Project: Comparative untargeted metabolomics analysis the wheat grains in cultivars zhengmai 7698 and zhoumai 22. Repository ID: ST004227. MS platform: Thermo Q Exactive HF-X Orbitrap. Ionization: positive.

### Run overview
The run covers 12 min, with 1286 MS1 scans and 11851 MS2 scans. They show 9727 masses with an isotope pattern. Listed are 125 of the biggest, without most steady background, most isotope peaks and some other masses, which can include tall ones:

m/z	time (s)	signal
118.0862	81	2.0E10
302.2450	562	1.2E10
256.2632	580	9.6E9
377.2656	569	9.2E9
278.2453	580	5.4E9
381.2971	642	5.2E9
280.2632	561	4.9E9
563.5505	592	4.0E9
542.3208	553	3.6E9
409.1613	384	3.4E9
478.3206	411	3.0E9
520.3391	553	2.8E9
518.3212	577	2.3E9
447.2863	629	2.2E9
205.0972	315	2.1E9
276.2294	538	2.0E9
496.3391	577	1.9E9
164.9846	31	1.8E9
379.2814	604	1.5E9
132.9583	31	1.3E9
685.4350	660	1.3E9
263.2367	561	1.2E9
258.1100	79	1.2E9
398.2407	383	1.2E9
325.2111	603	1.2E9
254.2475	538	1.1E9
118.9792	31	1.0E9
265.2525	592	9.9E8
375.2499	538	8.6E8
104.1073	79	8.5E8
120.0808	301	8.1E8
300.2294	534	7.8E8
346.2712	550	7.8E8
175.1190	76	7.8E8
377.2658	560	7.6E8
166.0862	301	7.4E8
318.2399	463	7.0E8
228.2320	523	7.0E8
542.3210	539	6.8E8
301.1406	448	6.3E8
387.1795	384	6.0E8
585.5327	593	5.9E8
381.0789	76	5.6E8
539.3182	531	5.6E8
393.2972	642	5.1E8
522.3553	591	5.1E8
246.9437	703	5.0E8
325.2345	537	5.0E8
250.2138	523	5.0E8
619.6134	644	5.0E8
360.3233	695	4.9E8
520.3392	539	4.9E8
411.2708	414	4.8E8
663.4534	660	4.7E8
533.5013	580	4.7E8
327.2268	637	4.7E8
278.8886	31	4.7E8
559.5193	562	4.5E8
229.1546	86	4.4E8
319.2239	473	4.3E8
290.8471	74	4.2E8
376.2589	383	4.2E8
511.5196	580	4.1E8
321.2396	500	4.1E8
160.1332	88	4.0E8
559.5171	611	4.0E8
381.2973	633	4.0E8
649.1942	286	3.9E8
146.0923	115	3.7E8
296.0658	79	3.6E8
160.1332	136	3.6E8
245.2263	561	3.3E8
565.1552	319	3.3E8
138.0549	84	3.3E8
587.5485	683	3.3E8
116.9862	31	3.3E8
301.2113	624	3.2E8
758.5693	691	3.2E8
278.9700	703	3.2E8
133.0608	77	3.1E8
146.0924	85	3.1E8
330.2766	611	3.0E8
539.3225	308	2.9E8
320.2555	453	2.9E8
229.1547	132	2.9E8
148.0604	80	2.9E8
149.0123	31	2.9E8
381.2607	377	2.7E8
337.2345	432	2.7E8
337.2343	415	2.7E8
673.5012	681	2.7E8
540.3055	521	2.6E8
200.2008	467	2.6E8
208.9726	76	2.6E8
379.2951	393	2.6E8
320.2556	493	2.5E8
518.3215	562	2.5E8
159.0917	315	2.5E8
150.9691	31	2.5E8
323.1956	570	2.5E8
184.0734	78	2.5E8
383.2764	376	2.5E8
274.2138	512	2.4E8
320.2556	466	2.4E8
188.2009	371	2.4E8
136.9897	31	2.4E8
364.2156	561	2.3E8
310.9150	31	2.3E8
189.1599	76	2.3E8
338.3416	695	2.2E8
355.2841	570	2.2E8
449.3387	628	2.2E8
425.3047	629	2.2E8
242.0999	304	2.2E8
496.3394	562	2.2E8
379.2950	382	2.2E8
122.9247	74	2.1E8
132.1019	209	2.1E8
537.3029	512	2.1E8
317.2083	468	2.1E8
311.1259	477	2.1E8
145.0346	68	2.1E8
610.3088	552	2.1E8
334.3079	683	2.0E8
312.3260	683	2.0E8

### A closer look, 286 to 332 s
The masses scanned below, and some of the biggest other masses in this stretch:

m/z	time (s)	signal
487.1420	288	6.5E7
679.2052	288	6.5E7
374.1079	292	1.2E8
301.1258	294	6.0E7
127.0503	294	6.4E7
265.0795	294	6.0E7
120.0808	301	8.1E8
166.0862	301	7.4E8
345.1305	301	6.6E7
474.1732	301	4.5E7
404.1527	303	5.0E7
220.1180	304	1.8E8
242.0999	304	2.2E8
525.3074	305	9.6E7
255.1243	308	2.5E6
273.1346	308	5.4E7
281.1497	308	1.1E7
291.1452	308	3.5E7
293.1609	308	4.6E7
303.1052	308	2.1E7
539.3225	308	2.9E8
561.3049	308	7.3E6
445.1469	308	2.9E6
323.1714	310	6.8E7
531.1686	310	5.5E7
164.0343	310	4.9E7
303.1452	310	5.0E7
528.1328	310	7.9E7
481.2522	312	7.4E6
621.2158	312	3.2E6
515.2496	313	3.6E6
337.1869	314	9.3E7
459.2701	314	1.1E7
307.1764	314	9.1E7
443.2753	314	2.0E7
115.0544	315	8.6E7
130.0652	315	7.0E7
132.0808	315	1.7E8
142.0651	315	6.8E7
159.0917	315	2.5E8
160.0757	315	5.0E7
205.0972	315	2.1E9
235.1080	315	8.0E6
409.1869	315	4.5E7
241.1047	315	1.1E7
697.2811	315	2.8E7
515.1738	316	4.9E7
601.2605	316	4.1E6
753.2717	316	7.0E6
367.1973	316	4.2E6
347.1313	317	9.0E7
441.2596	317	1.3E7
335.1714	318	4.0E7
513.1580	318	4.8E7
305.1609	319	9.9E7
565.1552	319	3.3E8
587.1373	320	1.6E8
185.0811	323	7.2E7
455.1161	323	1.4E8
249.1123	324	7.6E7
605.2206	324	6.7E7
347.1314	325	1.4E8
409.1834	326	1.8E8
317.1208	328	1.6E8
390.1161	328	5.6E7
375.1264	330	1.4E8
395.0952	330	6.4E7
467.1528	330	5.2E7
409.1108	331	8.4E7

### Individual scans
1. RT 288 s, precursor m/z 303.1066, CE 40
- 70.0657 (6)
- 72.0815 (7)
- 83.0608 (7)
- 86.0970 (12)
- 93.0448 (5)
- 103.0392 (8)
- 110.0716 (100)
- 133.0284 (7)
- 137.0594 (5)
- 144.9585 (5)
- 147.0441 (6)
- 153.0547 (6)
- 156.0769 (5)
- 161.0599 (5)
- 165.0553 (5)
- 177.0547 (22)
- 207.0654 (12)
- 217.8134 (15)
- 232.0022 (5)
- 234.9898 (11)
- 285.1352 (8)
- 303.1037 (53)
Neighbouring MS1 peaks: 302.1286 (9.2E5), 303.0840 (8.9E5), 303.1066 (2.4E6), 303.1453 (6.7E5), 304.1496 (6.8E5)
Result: Low-mass fragments fit 156.0769 C6H10N3O2+, 153.0547 C8H9O3+, 110.0716 C5H8N3+, 103.0392 C4H7O3+, 93.0448 C5H5N2+, 86.0970 C5H12N+, 83.0608 C4H7N2+, 72.0815 C4H10N+, 70.0657 C4H8N+. Commonly read as 110.0716 (histidine immonium), though other structures fit.

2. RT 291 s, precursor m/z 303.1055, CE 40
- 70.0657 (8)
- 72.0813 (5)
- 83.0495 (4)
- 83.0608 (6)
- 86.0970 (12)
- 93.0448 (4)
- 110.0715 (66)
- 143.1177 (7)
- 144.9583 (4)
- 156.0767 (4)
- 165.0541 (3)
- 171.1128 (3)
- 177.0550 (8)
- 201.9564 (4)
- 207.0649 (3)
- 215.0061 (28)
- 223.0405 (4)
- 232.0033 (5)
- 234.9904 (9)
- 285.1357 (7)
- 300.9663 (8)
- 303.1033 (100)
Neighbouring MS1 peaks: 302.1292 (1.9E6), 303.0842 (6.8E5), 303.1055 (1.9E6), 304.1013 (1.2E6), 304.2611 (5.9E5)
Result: Low-mass fragments fit 156.0767 C6H10N3O2+, 110.0715 C5H8N3+, 93.0448 C5H5N2+, 86.0970 C5H12N+, 83.0608 C4H7N2+, 83.0495 C5H7O+, 72.0813 C4H10N+, 70.0657 C4H8N+. Commonly read as 110.0715 (histidine immonium), 86.0970 (leucine or isoleucine immonium), though other structures fit. The spectrum may be mixed.

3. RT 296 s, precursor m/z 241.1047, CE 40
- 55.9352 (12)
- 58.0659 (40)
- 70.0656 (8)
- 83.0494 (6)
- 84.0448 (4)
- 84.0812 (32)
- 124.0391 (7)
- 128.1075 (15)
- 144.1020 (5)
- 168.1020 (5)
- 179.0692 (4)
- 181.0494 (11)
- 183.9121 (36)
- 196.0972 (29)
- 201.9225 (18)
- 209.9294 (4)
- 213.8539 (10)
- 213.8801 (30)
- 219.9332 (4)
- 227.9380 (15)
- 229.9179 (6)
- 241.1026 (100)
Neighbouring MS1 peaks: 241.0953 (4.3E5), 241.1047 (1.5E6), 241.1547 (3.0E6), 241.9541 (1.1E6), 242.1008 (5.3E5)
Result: Low-mass fragments fit 84.0812 C5H10N+, 84.0448 C4H6NO+, 83.0494 C5H7O+, 70.0656 C4H8N+. Commonly read as 84.0812 (lysine or pipecolate immonium), 70.0656 (proline immonium), though other structures fit. The spectrum may be mixed.

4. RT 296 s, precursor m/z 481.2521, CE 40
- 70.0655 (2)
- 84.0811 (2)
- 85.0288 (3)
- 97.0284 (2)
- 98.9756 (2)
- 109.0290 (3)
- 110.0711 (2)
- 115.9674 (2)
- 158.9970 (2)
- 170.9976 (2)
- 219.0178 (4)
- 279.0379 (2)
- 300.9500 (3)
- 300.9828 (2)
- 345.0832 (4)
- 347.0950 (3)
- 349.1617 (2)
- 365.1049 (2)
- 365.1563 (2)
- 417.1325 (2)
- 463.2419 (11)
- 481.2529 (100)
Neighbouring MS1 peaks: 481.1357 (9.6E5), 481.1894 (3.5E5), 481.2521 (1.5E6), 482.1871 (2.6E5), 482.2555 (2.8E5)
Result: Neutral losses: H2O to 463.2419. Low-mass fragments fit 110.0711 C5H8N3+, 109.0290 C6H5O2+, 97.0284 C5H5O2+, 85.0288 C4H5O2+, 84.0811 C5H10N+, 70.0655 C4H8N+. Commonly read as 110.0711 (histidine immonium), 84.0811 (lysine or pipecolate immonium), 70.0655 (proline immonium), though other structures fit. The spectrum may be mixed.

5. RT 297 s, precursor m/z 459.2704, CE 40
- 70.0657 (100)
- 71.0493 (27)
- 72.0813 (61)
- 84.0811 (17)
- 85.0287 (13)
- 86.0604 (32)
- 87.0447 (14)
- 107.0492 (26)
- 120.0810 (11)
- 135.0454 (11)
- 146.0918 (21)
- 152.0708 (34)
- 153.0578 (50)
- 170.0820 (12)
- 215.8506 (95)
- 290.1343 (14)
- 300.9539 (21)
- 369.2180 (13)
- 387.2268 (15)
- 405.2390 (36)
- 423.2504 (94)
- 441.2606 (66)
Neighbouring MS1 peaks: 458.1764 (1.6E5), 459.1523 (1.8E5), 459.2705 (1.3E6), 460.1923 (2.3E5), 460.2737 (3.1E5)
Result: Neutral losses: H2O to 441.2606, 2 H2O to 423.2504, 3 H2O to 405.2390. Low-mass fragments fit 170.0820 C8H12NO3+, 152.0708 C8H10NO2+, 120.0810 C8H10N+, 107.0492 C7H7O+, 87.0447 C4H7O2+, 86.0604 C4H8NO+, 85.0287 C4H5O2+, 84.0811 C5H10N+, 72.0813 C4H10N+, 71.0493 C4H7O+, 70.0657 C4H8N+. Commonly read as 84.0811 (lysine or pipecolate immonium), 70.0657 (proline immonium), though other structures fit.

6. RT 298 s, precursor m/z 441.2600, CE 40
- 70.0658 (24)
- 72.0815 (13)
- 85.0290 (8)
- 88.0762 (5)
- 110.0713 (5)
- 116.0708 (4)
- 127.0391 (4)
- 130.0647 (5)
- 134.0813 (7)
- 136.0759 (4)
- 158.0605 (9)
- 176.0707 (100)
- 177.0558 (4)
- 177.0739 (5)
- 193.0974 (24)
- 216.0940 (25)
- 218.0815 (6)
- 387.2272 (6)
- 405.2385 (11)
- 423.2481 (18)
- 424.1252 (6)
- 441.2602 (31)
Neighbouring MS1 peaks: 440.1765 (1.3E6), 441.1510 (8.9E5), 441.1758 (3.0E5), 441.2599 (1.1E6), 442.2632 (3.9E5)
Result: Formula candidates: C22H37N2O7+, score 0.65. Top candidate: [M+H]+ of C22H36N2O7. If C22H37N2O7+: fragment formulas: 405.2385 C22H33N2O5+, 218.0815 C12H12NO3+, 193.0974 C10H13N2O2+, 177.0558 C10H9O3+, 176.0707 C10H10NO2+, 158.0605 C10H8NO+, 136.0759 C8H10NO+, 134.0813 C5H12NO3+, 130.0647 C9H8N+, 127.0391 C6H7O3+, 116.0708 C5H10NO2+, 88.0762 C4H10NO+, 85.0290 C4H5O2+, 72.0815 C4H10N+, 70.0658 C4H8N+. The spectrum may be mixed.

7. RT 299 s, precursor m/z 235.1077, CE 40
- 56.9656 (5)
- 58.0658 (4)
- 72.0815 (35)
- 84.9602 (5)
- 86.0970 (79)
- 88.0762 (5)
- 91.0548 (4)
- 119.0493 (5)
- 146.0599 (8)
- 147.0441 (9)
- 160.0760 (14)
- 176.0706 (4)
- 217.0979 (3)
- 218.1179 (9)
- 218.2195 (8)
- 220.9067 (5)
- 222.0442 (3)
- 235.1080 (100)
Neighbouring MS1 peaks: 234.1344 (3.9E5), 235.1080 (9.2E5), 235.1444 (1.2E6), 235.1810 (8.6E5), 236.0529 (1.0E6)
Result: C12H15N2O3+; most likely C12H14N2O3 as [M+H]+. No structure assigned. The spectrum may be mixed.

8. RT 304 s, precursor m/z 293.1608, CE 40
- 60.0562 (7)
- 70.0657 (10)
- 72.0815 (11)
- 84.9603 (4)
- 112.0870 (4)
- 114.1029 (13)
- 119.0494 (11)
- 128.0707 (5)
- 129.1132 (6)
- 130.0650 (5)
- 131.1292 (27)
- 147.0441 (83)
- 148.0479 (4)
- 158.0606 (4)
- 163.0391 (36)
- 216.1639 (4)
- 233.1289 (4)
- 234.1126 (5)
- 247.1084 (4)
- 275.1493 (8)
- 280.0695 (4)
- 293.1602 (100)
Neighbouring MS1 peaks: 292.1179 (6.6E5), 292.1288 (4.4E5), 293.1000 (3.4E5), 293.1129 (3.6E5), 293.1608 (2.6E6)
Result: C14H21N4O3+; most likely C14H20N4O3 as [M+H]+. No structure assigned. (p = 0.85).
Assigned peaks:
  70.0657 C4H8N+
  72.0815 C4H10N+
  112.0870 C5H10N3+
  114.1029 C5H12N3+
  119.0494 C8H7O+
  128.0707 C6H10NO2+
  129.1132 C5H13N4+
  130.0650 C9H8N+
  131.1292 C5H15N4+
  147.0441 C9H7O2+
  158.0606 C10H8NO+
  163.0391 C9H7O3+
  233.1289 C13H17N2O2+ (CH4N2O lost)
  234.1126 C13H16NO3+ (CH5N3 lost)
  247.1084 C13H15N2O3+ (CH6N2 lost)
  293.1602 C14H21N4O3+ precursor

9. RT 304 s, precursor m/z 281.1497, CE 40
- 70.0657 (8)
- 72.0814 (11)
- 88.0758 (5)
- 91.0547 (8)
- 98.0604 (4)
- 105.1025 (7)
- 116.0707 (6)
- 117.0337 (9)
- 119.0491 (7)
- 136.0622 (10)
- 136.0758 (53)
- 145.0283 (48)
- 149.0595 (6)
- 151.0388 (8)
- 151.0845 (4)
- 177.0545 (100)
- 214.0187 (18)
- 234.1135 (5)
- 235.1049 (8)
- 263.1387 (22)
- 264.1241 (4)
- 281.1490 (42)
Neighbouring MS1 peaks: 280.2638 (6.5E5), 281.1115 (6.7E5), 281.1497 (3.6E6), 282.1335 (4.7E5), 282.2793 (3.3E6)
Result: C14H21N2O4+; most likely C14H20N2O4 as [M+H]+. No structure assigned. (p = 0.95).
Chance of each structure for C14H20N2O4 [M+H]+:
  COc1cc(C=CC(O)=NCCC(O)CN)ccc1O: 0.07
  COc1cc(C=CC(=O)NCC(O)CCN)ccc1O: 0.04
  other: 0.89
Assigned peaks:
  70.0657 C4H8N+
  72.0814 C4H10N+
  88.0758 C4H10NO+
  91.0547 C7H7+
  98.0604 C5H8NO+
  105.1025 C4H13N2O+
  116.0707 C5H10NO2+
  117.0337 C8H5O+
  119.0491 C8H7O+
  136.0758 C8H10NO+
  145.0283 C9H5O2+
  149.0595 C9H9O2+
  151.0388 C8H7O3+
  177.0545 C10H9O3+
  234.1135 C13H16NO3+ (CH5NO lost)
  263.1387 C14H19N2O3+ (H2O lost)
  264.1241 C14H18NO4+ (NH3 lost)
  281.1490 C14H21N2O4+ precursor

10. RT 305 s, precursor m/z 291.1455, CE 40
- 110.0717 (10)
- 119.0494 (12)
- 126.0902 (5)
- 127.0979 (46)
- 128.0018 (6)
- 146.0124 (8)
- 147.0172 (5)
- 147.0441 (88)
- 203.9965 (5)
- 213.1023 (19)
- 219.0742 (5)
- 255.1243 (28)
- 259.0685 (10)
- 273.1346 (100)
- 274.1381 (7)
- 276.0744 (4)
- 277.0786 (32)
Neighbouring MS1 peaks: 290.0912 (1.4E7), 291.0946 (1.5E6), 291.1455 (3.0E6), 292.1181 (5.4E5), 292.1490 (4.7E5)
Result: Ion formula probably C14H19N4O3+. (p = 0.74).
Assigned peaks:
  110.0717 C5H8N3+
  119.0494 C8H7O+
  127.0979 C5H11N4+
  147.0441 C9H7O2+
  213.1023 C13H13N2O+ (CH6N2O2 lost)
  255.1243 C14H15N4O+ (2 H2O lost)
  273.1346 C14H17N4O2+ (H2O lost)

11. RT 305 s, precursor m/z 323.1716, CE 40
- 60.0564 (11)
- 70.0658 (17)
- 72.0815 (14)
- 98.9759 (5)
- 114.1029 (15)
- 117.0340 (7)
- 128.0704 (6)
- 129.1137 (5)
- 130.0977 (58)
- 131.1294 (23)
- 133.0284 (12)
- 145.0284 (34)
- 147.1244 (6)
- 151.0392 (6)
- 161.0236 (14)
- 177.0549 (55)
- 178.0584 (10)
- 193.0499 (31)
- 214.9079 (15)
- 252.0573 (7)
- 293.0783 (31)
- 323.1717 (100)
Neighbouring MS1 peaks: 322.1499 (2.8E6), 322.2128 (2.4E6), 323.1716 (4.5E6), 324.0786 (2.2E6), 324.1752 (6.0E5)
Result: Ion formula probably C15H23N4O4+. (p = 0.67).
Assigned peaks:
  70.0658 C4H8N+
  72.0815 C4H10N+
  114.1029 C5H12N3+
  117.0340 C8H5O+
  128.0704 C6H10NO2+
  129.1137 C5H13N4+
  130.0977 C5H12N3O+
  131.1294 C5H15N4+
  133.0284 C8H5O2+
  145.0284 C9H5O2+
  147.1244 C5H15N4O+
  151.0392 C8H7O3+
  161.0236 C9H5O3+
  177.0549 C10H9O3+
  193.0499 C10H9O4+
  323.1717 C15H23N4O4+ precursor

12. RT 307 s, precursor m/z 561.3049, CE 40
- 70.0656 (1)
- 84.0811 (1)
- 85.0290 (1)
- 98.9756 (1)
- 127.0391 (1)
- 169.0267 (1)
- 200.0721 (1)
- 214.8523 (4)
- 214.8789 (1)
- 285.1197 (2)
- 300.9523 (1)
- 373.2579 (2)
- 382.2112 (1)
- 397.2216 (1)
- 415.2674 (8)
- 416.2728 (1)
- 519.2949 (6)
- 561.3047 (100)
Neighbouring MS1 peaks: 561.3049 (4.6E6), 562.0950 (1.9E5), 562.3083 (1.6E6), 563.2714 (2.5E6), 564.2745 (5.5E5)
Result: Ion formula C30H42N4NaO5+; adduct and structure open. Another ion of the same compound would help confirm this.

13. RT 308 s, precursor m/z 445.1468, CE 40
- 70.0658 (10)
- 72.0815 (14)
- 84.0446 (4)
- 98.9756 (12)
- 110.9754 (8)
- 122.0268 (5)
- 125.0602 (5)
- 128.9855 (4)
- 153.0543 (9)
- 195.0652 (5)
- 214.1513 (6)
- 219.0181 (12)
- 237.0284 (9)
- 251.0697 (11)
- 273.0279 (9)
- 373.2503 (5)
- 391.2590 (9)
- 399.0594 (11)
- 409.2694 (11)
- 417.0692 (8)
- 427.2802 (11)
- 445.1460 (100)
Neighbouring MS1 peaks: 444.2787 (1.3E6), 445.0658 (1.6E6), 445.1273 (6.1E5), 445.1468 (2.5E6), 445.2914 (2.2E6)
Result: Low-mass fragments fit 125.0602 C7H9O2+, 84.0446 C4H6NO+, 72.0815 C4H10N+, 70.0658 C4H8N+. Commonly read as 84.0446 (glutamate or glutamine fragment), 70.0658 (proline immonium), though other structures fit. The spectrum may be mixed.

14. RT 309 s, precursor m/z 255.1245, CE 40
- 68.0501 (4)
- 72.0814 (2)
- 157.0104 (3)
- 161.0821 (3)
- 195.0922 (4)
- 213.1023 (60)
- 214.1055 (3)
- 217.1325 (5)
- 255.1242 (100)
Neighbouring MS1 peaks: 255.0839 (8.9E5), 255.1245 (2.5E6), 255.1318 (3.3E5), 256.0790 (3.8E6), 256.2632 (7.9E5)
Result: Appears at about the same time as scan 10, and the two masses fit one molecule, C14H18N4O3, as [M+H]+ there and [M+H-2H2O]+ here. That would make the ion C14H15N4O+.
Assigned peaks:
  68.0501 C4H6N+
  72.0814 C4H10N+
  161.0821 C8H9N4+ (C6H6O lost)
  195.0922 C13H11N2+ (CH4N2O lost)
  213.1023 C13H13N2O+ (CH2N2 lost)
  255.1242 C14H15N4O+ precursor

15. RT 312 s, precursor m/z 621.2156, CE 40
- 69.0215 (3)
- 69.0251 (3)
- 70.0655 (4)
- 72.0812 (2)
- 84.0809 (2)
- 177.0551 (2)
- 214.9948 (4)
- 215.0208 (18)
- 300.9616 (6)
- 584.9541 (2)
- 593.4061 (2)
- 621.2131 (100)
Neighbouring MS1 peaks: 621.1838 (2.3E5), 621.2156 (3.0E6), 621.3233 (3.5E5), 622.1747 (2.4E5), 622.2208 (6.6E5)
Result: Low-mass fragments fit 84.0809 C5H10N+, 72.0812 C4H10N+, 70.0655 C4H8N+. Commonly read as 70.0655 (proline immonium), though other structures fit.

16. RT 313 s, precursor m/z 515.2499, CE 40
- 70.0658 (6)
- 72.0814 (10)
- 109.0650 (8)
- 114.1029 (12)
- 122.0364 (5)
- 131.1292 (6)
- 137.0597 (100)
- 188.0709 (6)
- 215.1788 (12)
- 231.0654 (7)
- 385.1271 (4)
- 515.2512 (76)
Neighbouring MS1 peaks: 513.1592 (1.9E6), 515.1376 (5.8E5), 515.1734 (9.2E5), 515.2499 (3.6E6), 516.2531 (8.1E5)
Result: Low-mass fragments fit 131.1292 C5H15N4+, 114.1029 C5H12N3+, 109.0650 C7H9O+, 72.0814 C4H10N+, 70.0658 C4H8N+. Formula candidates: C26H35N4O7+, score 0.12.

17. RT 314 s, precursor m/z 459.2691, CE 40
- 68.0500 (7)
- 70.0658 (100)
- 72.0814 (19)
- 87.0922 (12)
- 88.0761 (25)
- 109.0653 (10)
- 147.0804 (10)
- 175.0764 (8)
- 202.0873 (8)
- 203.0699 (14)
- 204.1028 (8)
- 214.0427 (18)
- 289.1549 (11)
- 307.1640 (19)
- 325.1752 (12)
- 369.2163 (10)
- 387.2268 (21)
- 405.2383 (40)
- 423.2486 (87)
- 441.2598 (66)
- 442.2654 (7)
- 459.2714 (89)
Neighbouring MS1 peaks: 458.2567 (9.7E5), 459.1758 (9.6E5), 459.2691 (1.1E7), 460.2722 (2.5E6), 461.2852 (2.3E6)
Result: Neutral losses: H2O to 441.2598, 2 H2O to 423.2486, 3 H2O to 405.2383. Formula candidates: C22H39N2O8+, score 0.58. Top candidate: [M+H]+ of C22H38N2O8. If C22H39N2O8+: peaks explained: 441.2598 C22H37N2O7+, 423.2486 C22H35N2O6+, 405.2383 C22H33N2O5+, 204.1028 C12H14NO2+, 203.0699 C12H11O3+, 202.0873 C12H12NO2+, 175.0764 C11H11O2+, 147.0804 C10H11O+, 109.0653 C7H9O+, 88.0761 C4H10NO+, 87.0922 C4H11N2+, 72.0814 C4H10N+, 70.0658 C4H8N+, 68.0500 C4H6N+.

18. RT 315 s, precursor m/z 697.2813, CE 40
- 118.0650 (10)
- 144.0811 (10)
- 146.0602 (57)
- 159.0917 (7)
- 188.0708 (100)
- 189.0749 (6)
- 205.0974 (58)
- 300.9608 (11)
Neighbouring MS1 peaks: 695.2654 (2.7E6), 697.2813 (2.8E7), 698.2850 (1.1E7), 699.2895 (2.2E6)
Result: Low-mass fragments fit 159.0917 C10H11N2+, 144.0811 C10H10N+, 118.0650 C8H8N+.

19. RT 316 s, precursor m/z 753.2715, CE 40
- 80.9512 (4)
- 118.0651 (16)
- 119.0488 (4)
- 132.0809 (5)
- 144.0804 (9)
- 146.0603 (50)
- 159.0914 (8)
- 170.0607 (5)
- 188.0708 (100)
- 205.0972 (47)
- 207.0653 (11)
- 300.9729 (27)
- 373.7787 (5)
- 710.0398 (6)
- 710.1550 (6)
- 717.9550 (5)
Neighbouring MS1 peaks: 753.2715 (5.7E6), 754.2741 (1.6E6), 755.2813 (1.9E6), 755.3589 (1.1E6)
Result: Low-mass fragments fit 132.0809 C9H10N+, 118.0651 C8H8N+.

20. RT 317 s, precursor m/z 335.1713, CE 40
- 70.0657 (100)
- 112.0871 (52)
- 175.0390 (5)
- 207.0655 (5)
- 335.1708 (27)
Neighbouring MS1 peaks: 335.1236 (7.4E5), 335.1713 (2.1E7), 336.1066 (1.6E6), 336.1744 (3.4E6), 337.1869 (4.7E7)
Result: Ion formula probably C16H23N4O4+. (p = 0.66).
Assigned peaks:
  70.0657 C4H8N+
  112.0871 C5H10N3+
  175.0390 C10H7O3+
  207.0655 C11H11O4+
  335.1708 C16H23N4O4+ precursor

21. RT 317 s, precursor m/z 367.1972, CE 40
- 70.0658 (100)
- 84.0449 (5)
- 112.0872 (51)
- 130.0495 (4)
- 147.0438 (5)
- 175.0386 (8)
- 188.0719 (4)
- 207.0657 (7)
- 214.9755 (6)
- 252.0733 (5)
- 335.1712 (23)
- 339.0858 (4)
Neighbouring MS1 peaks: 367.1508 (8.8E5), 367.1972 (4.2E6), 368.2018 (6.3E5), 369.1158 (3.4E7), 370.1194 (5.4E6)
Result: Neutral losses: CH4O to 335.1712. Low-mass fragments fit 112.0872 C5H10N3+, 70.0658 C4H8N+. Commonly read as 70.0658 (proline immonium), though other structures fit. Formula candidates: C17H27N4O5+, score 0.38.

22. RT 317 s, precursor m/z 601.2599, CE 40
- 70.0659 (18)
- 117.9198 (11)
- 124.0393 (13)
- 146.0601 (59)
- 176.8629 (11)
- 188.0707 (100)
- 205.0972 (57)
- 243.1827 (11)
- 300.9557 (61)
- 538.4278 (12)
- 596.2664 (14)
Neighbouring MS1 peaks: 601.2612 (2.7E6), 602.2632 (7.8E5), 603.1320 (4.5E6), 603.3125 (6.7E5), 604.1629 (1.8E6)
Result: Low-mass fragments fit 124.0393 C6H6NO2+, 70.0659 C4H8N+. Commonly read as 70.0659 (proline immonium), though other structures fit.

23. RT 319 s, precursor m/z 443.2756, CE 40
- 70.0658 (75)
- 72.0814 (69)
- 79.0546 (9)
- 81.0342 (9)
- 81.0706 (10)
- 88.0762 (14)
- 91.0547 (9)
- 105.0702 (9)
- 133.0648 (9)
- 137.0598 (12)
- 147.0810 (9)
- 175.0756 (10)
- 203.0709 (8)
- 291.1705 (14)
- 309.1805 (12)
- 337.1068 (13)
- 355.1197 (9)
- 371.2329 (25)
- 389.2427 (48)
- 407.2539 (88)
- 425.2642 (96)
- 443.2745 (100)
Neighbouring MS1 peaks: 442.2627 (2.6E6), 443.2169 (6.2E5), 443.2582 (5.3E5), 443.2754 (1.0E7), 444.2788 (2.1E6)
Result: Ion formula probably C22H39N2O7+. Another ion of the same compound would help confirm this. (p = 0.69).
Assigned peaks:
  70.0658 C4H8N+
  72.0814 C4H10N+
  79.0546 C6H7+
  81.0342 C5H5O+
  81.0706 C6H9+
  88.0762 C4H10NO+
  91.0547 C7H7+
  105.0702 C8H9+
  133.0648 C9H9O+
  137.0598 C8H9O2+
  147.0810 C10H11O+
  175.0756 C11H11O2+
  203.0709 C12H11O3+
  309.1805 C16H25N2O4+
  371.2329 C22H31N2O3+
  407.2539 C22H35N2O5+ (2 H2O lost)
  425.2642 C22H37N2O6+ (H2O lost)
  443.2745 C22H39N2O7+ precursor

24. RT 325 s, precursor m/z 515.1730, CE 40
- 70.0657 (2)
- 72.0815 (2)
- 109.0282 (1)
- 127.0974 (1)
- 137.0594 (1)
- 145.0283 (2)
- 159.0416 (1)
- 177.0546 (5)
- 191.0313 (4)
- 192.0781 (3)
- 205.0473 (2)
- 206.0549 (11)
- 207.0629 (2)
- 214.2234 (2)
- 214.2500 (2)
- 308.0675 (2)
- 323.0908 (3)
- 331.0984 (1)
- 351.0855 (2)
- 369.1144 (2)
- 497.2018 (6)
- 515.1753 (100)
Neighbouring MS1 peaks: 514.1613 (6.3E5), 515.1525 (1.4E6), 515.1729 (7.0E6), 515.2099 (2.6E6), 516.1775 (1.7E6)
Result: Low-mass fragments fit 72.0815 C4H10N+, 70.0657 C4H8N+. Commonly read as 70.0657 (proline immonium), though other structures fit.

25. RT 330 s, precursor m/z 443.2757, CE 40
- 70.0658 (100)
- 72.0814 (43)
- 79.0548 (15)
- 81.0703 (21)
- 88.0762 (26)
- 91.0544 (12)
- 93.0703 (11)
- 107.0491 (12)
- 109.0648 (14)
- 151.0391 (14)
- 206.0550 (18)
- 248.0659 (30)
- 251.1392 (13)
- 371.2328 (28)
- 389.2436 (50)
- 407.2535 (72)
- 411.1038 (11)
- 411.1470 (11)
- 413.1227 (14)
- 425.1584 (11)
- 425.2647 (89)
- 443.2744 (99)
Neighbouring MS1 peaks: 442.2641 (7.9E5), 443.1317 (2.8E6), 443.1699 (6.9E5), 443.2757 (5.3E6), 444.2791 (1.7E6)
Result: Formula candidates: C22H39N2O7+, score 0.67. Top candidate: [M+H]+ of C22H38N2O7. If C22H39N2O7+: fragment formulas: 425.2647 C22H37N2O6+, 407.2535 C22H35N2O5+, 389.2436 C22H33N2O4+, 371.2328 C22H31N2O3+, 251.1392 C13H19N2O3+, 151.0391 C8H7O3+, 109.0648 C7H9O+, 107.0491 C7H7O+, 93.0703 C7H9+, 91.0544 C7H7+, 88.0762 C4H10NO+, 81.0703 C6H9+, 79.0548 C6H7+, 72.0814 C4H10N+, 70.0658 C4H8N+.

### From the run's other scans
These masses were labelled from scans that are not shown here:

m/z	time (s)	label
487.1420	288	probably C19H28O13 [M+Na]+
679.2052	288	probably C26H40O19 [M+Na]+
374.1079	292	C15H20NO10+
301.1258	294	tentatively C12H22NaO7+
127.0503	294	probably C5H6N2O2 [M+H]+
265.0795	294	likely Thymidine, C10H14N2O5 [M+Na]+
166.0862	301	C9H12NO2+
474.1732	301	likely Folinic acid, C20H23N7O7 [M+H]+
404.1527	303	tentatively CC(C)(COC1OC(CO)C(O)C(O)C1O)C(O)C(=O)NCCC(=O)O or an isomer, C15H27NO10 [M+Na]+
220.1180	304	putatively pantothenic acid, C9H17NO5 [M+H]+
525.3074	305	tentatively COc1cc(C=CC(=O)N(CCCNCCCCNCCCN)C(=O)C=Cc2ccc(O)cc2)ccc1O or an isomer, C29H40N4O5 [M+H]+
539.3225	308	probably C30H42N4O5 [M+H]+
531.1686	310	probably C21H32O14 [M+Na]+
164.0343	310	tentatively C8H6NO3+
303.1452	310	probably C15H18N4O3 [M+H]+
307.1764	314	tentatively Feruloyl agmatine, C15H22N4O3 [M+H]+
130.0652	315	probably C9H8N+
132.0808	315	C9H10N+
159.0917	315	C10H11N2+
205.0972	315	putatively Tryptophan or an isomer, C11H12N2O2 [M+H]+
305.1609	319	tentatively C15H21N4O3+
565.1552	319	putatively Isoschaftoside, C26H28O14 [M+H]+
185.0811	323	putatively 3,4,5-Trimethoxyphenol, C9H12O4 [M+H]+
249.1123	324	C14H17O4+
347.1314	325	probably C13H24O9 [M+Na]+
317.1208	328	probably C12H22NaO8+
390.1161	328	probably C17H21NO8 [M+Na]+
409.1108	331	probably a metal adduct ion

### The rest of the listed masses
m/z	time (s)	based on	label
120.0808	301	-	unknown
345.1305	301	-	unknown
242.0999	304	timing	probably [M+Na]+ of the molecule that gives 220.1180 (putatively pantothenic acid)
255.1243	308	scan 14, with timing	probably [M+H-2H2O]+ of the molecule that gives 291.1452 (tentatively C14H18N4O3)
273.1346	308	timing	probably [M+H-H2O]+ of the molecule that gives 291.1452 (tentatively C14H18N4O3)
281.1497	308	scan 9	probably C14H20N2O4 [M+H]+
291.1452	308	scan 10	tentatively C14H19N4O3+, which with 273.1346 and 255.1243 fits [M+H]+ of C14H18N4O3
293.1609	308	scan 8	probably C14H20N4O3 [M+H]+
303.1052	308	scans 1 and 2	unknown
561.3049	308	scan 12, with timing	probably [M+Na]+ of the molecule that gives 539.3225 (C30H42N4O5)
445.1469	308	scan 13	unknown
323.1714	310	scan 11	tentatively C15H23N4O4+
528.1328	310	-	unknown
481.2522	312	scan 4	unknown
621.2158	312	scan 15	unknown
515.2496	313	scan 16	unknown
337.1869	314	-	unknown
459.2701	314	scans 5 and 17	unknown
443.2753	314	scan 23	tentatively C22H39N2O7+
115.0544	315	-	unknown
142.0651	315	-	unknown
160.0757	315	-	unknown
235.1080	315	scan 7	probably C12H14N2O3 [M+H]+ (the spectrum may be mixed)
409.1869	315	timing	probably [2M+H]+ of the molecule that gives 205.0972 (putatively Tryptophan or an isomer)
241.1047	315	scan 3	unknown
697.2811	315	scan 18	unknown
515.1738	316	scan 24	unknown
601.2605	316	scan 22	unknown
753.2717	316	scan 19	unknown
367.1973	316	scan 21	unknown
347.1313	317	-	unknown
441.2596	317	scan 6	unknown
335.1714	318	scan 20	tentatively C16H23N4O4+
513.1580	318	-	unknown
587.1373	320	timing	probably [M+Na]+ of the molecule that gives 565.1552 (putatively Isoschaftoside)
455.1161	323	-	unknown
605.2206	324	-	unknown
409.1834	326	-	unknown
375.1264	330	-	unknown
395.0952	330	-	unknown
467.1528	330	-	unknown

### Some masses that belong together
- At 304 s, 2 masses probably come from one molecule, putatively pantothenic acid (C9H17NO5): 220.1180 [M+H]+ and 242.0999 [M+Na]+.
- At 308 s, 2 masses probably come from one molecule, C30H42N4O5: 539.3225 [M+H]+ and 561.3049 [M+Na]+.
- At 308 s, 3 masses probably come from one molecule, C14H18N4O3: 291.1452 [M+H]+, 273.1346 [M+H-H2O]+ and 255.1243 [M+H-2H2O]+.
- At 315 s, 2 masses probably come from one molecule, putatively Tryptophan or an isomer (C11H12N2O2): 205.0972 [M+H]+ and 409.1869 [2M+H]+.
- At 319 s, 2 masses probably come from one molecule, putatively Isoschaftoside (C26H28O14): 565.1552 [M+H]+ and 587.1373 [M+Na]+.